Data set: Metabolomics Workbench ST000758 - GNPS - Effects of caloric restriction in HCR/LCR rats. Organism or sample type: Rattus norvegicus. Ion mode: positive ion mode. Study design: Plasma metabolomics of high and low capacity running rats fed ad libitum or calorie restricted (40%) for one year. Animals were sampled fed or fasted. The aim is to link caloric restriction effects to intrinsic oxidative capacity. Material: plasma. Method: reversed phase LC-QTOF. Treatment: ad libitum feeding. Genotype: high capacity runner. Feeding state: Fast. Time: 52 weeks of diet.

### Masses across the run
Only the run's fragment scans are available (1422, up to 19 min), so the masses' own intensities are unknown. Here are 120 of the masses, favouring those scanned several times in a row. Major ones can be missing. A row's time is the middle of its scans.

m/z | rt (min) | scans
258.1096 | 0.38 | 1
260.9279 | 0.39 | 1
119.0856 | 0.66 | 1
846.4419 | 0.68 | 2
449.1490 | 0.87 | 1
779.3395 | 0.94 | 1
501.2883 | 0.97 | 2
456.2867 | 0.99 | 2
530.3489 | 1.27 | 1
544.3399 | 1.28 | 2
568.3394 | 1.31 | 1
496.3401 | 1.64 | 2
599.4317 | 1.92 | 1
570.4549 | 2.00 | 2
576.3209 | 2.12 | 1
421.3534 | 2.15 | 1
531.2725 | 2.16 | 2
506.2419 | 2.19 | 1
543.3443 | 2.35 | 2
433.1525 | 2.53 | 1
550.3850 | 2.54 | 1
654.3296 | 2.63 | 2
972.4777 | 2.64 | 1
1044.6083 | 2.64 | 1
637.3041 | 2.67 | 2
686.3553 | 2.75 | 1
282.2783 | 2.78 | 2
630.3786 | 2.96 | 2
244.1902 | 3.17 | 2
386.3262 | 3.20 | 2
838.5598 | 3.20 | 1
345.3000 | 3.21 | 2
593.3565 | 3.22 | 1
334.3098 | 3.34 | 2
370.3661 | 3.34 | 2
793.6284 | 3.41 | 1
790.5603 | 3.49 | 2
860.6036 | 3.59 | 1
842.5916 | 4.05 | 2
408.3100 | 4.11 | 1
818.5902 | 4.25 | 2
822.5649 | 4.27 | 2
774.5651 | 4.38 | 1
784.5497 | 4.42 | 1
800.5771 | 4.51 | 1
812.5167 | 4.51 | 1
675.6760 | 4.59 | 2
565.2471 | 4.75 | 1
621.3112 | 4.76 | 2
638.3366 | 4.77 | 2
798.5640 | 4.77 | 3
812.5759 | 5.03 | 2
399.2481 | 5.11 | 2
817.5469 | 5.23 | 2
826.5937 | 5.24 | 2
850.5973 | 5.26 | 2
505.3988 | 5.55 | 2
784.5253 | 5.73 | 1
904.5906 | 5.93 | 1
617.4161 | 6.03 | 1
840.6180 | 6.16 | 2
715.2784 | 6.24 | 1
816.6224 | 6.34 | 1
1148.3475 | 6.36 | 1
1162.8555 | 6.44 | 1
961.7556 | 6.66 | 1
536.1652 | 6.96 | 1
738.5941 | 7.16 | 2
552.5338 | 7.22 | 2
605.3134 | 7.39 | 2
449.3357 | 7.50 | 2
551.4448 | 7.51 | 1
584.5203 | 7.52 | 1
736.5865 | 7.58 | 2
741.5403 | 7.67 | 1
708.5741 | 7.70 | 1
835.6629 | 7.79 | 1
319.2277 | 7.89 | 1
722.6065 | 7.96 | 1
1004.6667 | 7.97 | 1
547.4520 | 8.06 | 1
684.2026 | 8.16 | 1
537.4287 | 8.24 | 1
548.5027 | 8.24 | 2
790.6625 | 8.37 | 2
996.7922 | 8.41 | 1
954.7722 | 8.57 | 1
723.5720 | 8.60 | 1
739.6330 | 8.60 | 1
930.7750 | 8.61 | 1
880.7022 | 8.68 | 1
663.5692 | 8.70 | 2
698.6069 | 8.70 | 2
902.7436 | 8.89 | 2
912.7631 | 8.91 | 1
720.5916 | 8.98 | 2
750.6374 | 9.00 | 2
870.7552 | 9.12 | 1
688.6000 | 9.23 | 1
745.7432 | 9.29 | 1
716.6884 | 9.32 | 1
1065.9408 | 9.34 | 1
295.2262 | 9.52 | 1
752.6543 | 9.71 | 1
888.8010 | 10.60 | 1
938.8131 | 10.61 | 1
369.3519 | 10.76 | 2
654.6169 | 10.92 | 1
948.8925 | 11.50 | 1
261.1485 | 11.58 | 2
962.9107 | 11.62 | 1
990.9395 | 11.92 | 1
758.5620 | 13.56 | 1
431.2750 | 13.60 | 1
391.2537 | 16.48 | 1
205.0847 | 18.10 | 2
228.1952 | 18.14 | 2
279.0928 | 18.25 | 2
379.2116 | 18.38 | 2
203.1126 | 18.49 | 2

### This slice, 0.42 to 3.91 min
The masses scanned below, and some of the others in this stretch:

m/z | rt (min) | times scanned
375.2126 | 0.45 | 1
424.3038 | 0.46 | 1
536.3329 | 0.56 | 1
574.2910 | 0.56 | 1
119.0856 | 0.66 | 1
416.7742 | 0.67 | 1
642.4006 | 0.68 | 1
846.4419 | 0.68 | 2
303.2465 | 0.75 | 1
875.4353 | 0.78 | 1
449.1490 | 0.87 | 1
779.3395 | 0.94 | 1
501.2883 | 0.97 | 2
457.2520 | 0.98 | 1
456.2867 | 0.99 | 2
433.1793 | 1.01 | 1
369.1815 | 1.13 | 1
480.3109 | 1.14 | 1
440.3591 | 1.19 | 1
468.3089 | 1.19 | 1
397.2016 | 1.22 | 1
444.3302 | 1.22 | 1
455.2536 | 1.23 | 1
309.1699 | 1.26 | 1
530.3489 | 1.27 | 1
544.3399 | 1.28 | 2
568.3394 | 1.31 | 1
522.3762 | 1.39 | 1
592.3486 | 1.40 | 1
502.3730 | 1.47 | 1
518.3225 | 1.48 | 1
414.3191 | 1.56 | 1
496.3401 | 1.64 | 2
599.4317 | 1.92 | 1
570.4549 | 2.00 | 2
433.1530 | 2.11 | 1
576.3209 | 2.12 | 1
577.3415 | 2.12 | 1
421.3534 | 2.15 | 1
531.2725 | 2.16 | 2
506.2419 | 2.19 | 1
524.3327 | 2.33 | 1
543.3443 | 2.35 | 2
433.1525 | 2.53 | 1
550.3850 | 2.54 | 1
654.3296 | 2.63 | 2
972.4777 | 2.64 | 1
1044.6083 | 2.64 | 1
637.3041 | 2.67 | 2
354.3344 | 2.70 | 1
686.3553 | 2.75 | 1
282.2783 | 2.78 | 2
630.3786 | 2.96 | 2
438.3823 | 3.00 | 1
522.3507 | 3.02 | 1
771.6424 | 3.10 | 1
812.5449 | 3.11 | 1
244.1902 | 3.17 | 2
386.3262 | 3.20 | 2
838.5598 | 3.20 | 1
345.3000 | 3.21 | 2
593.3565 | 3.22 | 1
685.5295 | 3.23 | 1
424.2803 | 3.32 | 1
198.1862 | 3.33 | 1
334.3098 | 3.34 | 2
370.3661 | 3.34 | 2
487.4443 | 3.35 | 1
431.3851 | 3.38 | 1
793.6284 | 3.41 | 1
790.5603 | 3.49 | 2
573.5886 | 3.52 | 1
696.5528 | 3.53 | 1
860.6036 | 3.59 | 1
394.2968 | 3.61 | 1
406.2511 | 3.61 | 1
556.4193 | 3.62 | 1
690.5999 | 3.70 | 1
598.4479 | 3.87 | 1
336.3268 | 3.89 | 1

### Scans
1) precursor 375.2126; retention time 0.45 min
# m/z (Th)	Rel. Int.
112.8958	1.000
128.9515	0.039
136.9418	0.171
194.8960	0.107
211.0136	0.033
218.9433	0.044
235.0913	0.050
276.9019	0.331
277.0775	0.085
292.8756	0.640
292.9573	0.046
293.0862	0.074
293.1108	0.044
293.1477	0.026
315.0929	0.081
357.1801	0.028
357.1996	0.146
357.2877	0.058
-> Best ion formula, uncertain: C20H32NaO5+. This ion alone may not settle the call.

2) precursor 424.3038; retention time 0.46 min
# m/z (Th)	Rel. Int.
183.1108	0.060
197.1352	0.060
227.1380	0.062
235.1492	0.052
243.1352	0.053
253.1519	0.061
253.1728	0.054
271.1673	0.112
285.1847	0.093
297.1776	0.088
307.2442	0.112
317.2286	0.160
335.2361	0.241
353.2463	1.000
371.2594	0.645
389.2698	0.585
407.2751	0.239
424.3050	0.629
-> [M+NH4]+ of C24H38O5; best candidate, uncertain: 7-Ketodeoxycholic acid, CC(CCC(=O)O)C1CCC2C3C(=O)CC4CC(O)CCC4(C)C3CC(O)C12C.
Ranked candidates for C24H38O5 [M+NH4]+:
  7-Ketodeoxycholic acid, CC(CCC(=O)O)C1CCC2C3C(=O)CC4CC(O)CCC4(C)C3CC(O)C12C 61%
  something else 39%
Assigned peaks:
  424.3050 C24H42NO5+ precursor
  389.2698 C24H37O4+ loss of H2O + NH3
  371.2594 C24H35O3+ loss of 2 H2O + NH3
  353.2463 C24H33O2+
  335.2361 C24H31O+
  307.2442 C23H31+

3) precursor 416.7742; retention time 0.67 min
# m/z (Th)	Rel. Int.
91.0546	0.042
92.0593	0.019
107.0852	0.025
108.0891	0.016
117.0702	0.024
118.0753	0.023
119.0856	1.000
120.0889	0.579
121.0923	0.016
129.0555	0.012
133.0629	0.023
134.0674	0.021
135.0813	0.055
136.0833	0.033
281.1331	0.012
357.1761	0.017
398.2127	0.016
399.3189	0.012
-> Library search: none. No formula scored well. Fragments with one fitting formula: 135.0813 C9H11O+, 119.0856 C9H11+.

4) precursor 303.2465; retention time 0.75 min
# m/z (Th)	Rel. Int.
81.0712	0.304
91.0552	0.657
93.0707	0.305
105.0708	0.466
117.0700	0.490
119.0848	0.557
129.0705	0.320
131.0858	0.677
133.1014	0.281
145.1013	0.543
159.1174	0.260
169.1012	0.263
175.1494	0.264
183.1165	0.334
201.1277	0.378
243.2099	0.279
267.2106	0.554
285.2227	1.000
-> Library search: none. No formula scored well. Fragments with one fitting formula: 93.0707 C7H9+, 91.0552 C7H7+.

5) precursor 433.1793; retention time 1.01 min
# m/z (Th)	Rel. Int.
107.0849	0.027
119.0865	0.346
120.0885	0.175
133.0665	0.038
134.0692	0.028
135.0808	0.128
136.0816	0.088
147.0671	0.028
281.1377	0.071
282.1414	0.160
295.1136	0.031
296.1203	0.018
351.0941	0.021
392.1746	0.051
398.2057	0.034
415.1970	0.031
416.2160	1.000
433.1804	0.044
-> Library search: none. No formula scored well. Fragments with one fitting formula: 135.0808 C9H11O+, 119.0865 C9H11+.

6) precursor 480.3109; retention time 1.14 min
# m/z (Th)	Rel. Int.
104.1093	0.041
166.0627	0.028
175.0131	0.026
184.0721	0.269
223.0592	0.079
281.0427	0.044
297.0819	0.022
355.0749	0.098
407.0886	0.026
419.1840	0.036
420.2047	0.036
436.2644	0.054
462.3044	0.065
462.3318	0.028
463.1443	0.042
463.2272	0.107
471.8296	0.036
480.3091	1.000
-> Best ion formula, uncertain: C23H47NO7P+. This scan alone may not settle the call.

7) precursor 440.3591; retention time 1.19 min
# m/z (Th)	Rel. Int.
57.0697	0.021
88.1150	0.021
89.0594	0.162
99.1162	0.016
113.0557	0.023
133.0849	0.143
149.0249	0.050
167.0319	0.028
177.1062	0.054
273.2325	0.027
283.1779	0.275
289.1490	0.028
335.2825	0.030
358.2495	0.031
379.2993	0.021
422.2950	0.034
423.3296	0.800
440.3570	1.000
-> The ion is C22H50NO7+. This scan alone may not settle the call.

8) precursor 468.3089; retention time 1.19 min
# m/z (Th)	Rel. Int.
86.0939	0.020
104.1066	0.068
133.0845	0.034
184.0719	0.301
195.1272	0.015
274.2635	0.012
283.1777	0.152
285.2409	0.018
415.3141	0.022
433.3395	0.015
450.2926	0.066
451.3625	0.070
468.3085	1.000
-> The ion is C22H47NO7P+. This scan alone may not settle the call.

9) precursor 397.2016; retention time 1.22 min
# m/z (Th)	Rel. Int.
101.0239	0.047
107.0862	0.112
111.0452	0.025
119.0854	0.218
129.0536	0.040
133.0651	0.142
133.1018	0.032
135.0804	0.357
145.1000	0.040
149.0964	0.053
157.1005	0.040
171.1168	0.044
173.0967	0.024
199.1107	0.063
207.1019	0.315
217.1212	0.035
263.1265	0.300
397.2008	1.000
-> Best ion formula, uncertain: C24H29O5+.
Ranked candidates for C24H30O6 [M+H-H2O]+:
  Dimethyldibenzylidene sorbitol, Cc1ccc(C2OC3COC(c4ccc(C)c(C)c4)OC3C(C(O)CO)O2)cc1C 10%
  Cc1cc(C)cc(C2OC3COC(c4cc(C)cc(C)c4)OC3C(C(O)CO)O2)c1 3%
  something else 87%
Assigned peaks:
  397.2008 C24H29O5+ precursor
  207.1019 C12H15O3+ loss of C12H14O2
  173.0967 C12H13O+
  171.1168 C13H15+
  157.1005 C12H13+
  149.0964 C10H13O+
  135.0804 C9H11O+
  133.1018 C10H13+
  133.0651 C9H9O+
  119.0854 C9H11+
  111.0452 C6H7O2+
  107.0862 C8H11+
  101.0239 C4H5O3+

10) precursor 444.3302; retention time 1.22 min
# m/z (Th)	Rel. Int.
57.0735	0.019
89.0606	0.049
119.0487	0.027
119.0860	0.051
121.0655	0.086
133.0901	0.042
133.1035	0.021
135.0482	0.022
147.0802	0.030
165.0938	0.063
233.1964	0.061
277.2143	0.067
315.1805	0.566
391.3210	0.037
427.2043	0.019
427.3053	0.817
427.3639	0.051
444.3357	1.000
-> [M+NH4]+ of C24H42O6, probably CC(C)(C)CC(C)(C)c1ccc(OCCOCCOCCOCCOCCO)cc1. Likely class: Benzene and substituted derivatives.
Ranked candidates for C24H42O6 [M+NH4]+:
  CC(C)(C)CC(C)(C)c1ccc(OCCOCCOCCOCCOCCO)cc1 73%
  CCCCCC(C)(C)c1ccc(OCCOCCOCCOCCOCCO)cc1 5%
  something else 22%
Assigned peaks:
  444.3357 C24H46NO6+ precursor
  427.3053 C24H43O6+ loss of NH3
  315.1805 C16H27O6+ loss of C8H19N
  121.0655 C8H9O+
  119.0860 C9H11+

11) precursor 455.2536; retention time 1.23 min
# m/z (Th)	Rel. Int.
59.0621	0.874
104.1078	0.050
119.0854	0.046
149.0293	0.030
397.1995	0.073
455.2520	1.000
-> Best ion formula, uncertain: C26H35N2O5+. This ion alone may not settle the call.

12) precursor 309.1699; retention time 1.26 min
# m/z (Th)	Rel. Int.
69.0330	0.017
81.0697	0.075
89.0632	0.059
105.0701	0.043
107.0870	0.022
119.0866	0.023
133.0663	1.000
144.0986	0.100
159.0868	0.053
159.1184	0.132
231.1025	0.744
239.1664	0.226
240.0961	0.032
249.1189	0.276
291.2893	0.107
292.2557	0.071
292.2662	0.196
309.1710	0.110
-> Best ion formula, uncertain: C17H25O5+. This scan alone may not settle the call.

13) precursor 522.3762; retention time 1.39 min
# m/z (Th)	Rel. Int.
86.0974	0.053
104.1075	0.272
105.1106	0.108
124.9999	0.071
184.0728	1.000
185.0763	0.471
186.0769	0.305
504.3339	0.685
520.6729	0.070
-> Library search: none. No formula scored well. Fragments with one fitting formula: 104.1075 C5H14NO+, 86.0974 C5H12N+.

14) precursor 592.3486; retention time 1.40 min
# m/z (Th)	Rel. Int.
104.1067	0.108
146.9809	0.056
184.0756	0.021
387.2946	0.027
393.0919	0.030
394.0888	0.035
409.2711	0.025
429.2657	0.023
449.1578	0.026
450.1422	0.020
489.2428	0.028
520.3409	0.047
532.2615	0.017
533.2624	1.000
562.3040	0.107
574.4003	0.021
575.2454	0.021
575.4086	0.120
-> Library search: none. Candidate ion formulas, none certain: C32H50NO9+ 0.33. Fragments with one fitting formula: 104.1067 C5H14NO+.

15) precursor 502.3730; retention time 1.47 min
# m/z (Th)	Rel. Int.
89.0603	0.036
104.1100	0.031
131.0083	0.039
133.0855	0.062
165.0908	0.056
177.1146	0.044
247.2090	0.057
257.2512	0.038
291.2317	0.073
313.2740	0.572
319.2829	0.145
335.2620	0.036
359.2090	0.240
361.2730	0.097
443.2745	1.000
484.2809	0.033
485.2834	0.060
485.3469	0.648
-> Best ion formula, uncertain: C27H52NO7+.
Ranked candidates for C27H48O7 [M+NH4]+:
  CCCCCCCCCc1ccc(OCCOCCOCCOCCOCCOCCO)cc1 38%
  something else 62%
Assigned peaks:
  485.3469 C27H49O7+ loss of NH3
  359.2090 C18H31O7+ loss of C9H21N
  313.2740 C19H37O3+ loss of C8H15NO4
  165.0908 C10H13O2+

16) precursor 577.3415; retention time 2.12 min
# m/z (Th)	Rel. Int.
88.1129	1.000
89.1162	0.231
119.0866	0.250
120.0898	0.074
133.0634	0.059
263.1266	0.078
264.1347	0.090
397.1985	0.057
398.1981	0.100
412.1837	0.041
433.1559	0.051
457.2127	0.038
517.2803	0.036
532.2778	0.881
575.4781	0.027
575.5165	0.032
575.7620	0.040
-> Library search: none. No formula scored well. Fragments with one fitting formula: 119.0866 C9H11+, 88.1129 C5H14N+.

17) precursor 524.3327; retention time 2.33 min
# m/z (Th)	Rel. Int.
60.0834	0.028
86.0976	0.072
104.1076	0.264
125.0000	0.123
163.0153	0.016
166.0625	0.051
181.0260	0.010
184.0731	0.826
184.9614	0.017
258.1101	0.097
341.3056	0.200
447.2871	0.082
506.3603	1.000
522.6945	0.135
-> C25H51NO8P+; most likely C25H50NO8P as [M+H]+. No structure assigned.
Assigned peaks:
  447.2871 C23H44O6P+ loss of C2H7NO2
  341.3056 C21H41O3+ loss of C4H10NO5P
  258.1101 C8H21NO6P+
  184.0731 C5H15NO4P+
  166.0625 C5H13NO3P+
  125.0000 C2H6O4P+
  104.1076 C5H14NO+

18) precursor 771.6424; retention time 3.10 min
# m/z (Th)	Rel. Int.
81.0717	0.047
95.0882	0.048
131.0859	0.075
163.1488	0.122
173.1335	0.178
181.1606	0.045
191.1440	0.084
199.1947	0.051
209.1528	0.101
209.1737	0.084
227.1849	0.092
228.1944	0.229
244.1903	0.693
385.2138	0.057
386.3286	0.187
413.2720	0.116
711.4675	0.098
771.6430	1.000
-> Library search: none. No formula scored well. Fragments with one fitting formula: 173.1335 C13H17+, 163.1488 C12H19+, 131.0859 C10H11+.

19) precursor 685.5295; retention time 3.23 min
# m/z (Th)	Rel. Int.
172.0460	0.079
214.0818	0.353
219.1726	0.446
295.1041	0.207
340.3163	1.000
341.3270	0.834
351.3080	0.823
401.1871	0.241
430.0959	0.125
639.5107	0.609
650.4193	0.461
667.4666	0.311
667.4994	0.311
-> Best ion formula, uncertain: C37H73N4O5S+.
Ranked candidates for C37H72N4O5S [M+H]+:
  Trodusquemine, CC(C)C(CCC(C)C1CCC2C3C(O)CC4CC(NCCCNCCCCNCCCN)CCC4(C)C3CCC12C)OS(=O)(=O)O 39%
  something else 61%
Assigned peaks:
  667.4994 C37H69N3O5S+•
  351.3080 C23H43S+
  341.3270 C19H41N4O+
  219.1726 C13H21N3+•
  214.0818 C8H12N3O4+

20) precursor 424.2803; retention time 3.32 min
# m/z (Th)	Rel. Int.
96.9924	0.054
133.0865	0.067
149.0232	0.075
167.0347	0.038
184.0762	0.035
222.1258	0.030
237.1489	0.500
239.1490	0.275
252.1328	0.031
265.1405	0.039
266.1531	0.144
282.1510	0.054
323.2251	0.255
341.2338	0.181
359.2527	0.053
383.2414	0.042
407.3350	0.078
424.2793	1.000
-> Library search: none. Candidate ion formulas, none certain: C22H38N3O5+ 0.18. Fragments with one fitting formula: 133.0865 C6H13O3+.

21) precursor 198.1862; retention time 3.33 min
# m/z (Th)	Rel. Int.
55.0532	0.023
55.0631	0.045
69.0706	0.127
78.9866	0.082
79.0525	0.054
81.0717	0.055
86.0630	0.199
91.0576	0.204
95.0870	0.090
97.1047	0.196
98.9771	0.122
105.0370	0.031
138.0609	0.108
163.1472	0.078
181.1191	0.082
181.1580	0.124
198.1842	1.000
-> Best ion formula, uncertain: C12H24NO+. This spectrum alone may not be enough to confirm it.

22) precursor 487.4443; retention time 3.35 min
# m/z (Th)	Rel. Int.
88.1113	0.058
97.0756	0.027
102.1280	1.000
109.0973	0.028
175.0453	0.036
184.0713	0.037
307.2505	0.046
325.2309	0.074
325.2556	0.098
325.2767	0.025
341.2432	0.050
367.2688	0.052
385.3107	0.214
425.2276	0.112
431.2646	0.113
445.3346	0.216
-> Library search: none. No formula scored well. Fragments with one fitting formula: 102.1280 C6H16N+, 88.1113 C5H14N+.

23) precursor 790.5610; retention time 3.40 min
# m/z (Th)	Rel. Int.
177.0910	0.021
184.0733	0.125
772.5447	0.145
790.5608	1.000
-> Best ion formula, uncertain: C42H81NO10P+. This scan alone may not settle the call.
Assigned peaks:
  790.5608 C42H81NO10P+ precursor
  184.0733 C5H15NO4P+
  177.0910 C11H13O2+

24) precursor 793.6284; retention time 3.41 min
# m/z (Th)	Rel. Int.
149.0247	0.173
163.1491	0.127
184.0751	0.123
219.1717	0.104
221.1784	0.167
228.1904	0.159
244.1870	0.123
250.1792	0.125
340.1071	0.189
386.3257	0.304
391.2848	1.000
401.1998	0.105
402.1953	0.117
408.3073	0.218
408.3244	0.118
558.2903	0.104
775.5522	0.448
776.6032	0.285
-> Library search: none. No formula scored well. Precursor loses NH3 to 776.6032. Fragments with one fitting formula: 163.1491 C12H19+.

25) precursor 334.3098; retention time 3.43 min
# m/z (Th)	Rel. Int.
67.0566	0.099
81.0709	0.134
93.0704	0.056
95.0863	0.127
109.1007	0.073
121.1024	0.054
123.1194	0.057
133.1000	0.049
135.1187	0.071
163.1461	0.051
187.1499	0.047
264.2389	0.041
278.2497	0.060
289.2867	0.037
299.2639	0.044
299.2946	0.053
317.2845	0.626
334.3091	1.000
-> The ion is C22H40NO+. This scan alone may not settle the call.
Assigned peaks:
  334.3091 C22H40NO+ precursor
  317.2845 C22H37O+ loss of NH3
  278.2497 C18H32NO+ loss of C4H8
  121.1024 C9H13+
  109.1007 C8H13+
  95.0863 C7H11+
  93.0704 C7H9+
  81.0709 C6H9+

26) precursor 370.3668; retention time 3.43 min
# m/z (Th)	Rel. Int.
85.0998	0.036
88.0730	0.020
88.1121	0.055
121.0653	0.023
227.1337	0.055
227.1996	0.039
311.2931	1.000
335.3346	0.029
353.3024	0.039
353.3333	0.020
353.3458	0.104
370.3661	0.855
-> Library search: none. No formula scored well. Precursor loses C3H9N to 311.2931. Fragments with one fitting formula: 88.1121 C5H14N+.

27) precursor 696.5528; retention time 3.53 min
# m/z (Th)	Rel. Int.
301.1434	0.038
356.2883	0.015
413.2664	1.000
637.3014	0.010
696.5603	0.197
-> Best ion formula, uncertain: C42H75NNaO5+.
Assigned peaks:
  696.5603 C42H75NNaO5+ precursor
  413.2664 C24H38NaO4+

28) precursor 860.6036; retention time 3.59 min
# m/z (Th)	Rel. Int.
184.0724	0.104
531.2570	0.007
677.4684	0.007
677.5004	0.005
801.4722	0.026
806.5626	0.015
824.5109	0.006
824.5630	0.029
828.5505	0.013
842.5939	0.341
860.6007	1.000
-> Best ion formula, uncertain: C46H87NO11P+.
Assigned peaks:
  860.6007 C46H87NO11P+ precursor
  842.5939 C46H85NO10P+ loss of H2O

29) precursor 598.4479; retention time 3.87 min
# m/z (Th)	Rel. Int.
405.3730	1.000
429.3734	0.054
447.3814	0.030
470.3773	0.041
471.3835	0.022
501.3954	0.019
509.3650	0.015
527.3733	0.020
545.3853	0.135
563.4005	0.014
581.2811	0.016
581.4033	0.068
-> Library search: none. Candidate ion formulas, none certain: C37H60NO5+ 0.16.

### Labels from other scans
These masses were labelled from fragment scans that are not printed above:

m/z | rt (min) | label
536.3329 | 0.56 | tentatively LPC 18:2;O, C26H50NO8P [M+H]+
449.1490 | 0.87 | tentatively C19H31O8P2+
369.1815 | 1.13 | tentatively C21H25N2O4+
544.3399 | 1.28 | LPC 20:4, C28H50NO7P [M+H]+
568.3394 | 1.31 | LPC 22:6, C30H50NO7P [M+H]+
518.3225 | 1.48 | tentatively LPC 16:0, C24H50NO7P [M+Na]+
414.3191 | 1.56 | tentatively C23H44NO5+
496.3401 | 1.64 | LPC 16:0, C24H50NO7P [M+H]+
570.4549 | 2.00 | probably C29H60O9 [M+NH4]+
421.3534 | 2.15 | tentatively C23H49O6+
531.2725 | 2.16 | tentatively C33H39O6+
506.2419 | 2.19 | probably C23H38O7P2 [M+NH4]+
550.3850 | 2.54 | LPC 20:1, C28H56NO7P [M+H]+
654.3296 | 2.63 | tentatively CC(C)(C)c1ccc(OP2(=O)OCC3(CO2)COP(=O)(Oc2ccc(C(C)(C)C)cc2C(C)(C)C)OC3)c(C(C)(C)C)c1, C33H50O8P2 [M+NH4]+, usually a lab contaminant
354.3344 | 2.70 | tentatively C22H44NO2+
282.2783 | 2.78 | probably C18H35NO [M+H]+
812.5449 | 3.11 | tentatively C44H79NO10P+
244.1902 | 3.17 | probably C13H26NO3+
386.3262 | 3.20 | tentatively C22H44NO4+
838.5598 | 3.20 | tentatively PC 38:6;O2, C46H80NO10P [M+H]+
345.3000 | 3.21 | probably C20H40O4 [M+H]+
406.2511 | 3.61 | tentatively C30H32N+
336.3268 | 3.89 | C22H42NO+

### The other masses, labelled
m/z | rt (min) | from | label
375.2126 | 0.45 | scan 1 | tentatively C20H32NaO5+
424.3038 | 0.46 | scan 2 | tentatively 7-Ketodeoxycholic acid, C24H38O5 [M+NH4]+
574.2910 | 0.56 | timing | probably [M+K]+ of the molecule that gives 536.3329 (tentatively LPC 18:2;O)
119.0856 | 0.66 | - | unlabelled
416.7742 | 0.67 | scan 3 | unlabelled
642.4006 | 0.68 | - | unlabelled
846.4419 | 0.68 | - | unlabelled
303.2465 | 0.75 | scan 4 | unlabelled
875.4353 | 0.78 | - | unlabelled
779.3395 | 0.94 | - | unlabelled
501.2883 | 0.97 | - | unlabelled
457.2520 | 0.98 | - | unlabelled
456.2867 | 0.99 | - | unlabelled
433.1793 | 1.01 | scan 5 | unlabelled
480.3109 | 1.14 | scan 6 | tentatively C23H47NO7P+
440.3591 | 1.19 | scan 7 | probably C22H50NO7+
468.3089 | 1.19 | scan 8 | probably C22H47NO7P+
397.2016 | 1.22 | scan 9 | tentatively C24H29O5+
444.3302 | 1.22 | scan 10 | likely CC(C)(C)CC(C)(C)c1ccc(OCCOCCOCCOCCOCCO)cc1, C24H42O6 [M+NH4]+, usually a lab contaminant
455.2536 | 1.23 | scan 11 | tentatively C26H35N2O5+
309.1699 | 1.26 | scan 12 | tentatively C17H25O5+
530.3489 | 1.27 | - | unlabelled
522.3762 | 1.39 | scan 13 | unlabelled
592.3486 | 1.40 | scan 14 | unlabelled
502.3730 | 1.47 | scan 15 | tentatively C27H52NO7+
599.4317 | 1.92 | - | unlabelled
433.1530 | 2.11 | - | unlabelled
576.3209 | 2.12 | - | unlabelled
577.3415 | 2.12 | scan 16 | unlabelled
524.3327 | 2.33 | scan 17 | probably C25H50NO8P [M+H]+
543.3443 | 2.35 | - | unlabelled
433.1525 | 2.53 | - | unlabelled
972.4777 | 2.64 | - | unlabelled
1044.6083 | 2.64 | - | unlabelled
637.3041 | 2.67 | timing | probably [M+H]+ of the molecule that gives 654.3296 (C33H50O8P2), usually a lab contaminant
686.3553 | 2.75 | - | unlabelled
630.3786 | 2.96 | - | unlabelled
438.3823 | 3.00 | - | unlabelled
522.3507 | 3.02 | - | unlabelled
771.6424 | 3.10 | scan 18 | unlabelled
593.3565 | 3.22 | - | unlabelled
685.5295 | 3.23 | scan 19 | tentatively C37H73N4O5S+
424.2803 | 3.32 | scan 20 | unlabelled
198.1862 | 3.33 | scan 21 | tentatively C12H24NO+
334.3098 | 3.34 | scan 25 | probably C22H40NO+
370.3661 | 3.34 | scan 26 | unlabelled
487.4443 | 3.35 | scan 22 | unlabelled
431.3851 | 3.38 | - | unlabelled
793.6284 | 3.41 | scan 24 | unlabelled
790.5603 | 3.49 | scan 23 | tentatively C42H81NO10P+
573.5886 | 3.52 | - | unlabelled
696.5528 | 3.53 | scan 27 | tentatively C42H75NNaO5+
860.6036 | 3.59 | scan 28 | tentatively C46H87NO11P+
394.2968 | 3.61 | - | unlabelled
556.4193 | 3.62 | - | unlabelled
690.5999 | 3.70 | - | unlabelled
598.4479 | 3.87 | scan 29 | unlabelled

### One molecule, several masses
- At 0.56 min, 2 masses probably come from one molecule, tentatively LPC 18:2;O (C26H50NO8P): 536.3329 [M+H]+ and 574.2910 [M+K]+.
- At 2.63 min, 2 masses probably come from one molecule, tentatively CC(C)(C)c1ccc(OP2(=O)OCC3(CO2)COP(=O)(Oc2ccc(C(C)(C)C)cc2C(C)(C)C)OC3)c(C(C)(C)C)c1 (C33H50O8P2), usually a lab contaminant: 654.3296 [M+NH4]+ and 637.3041 [M+H]+.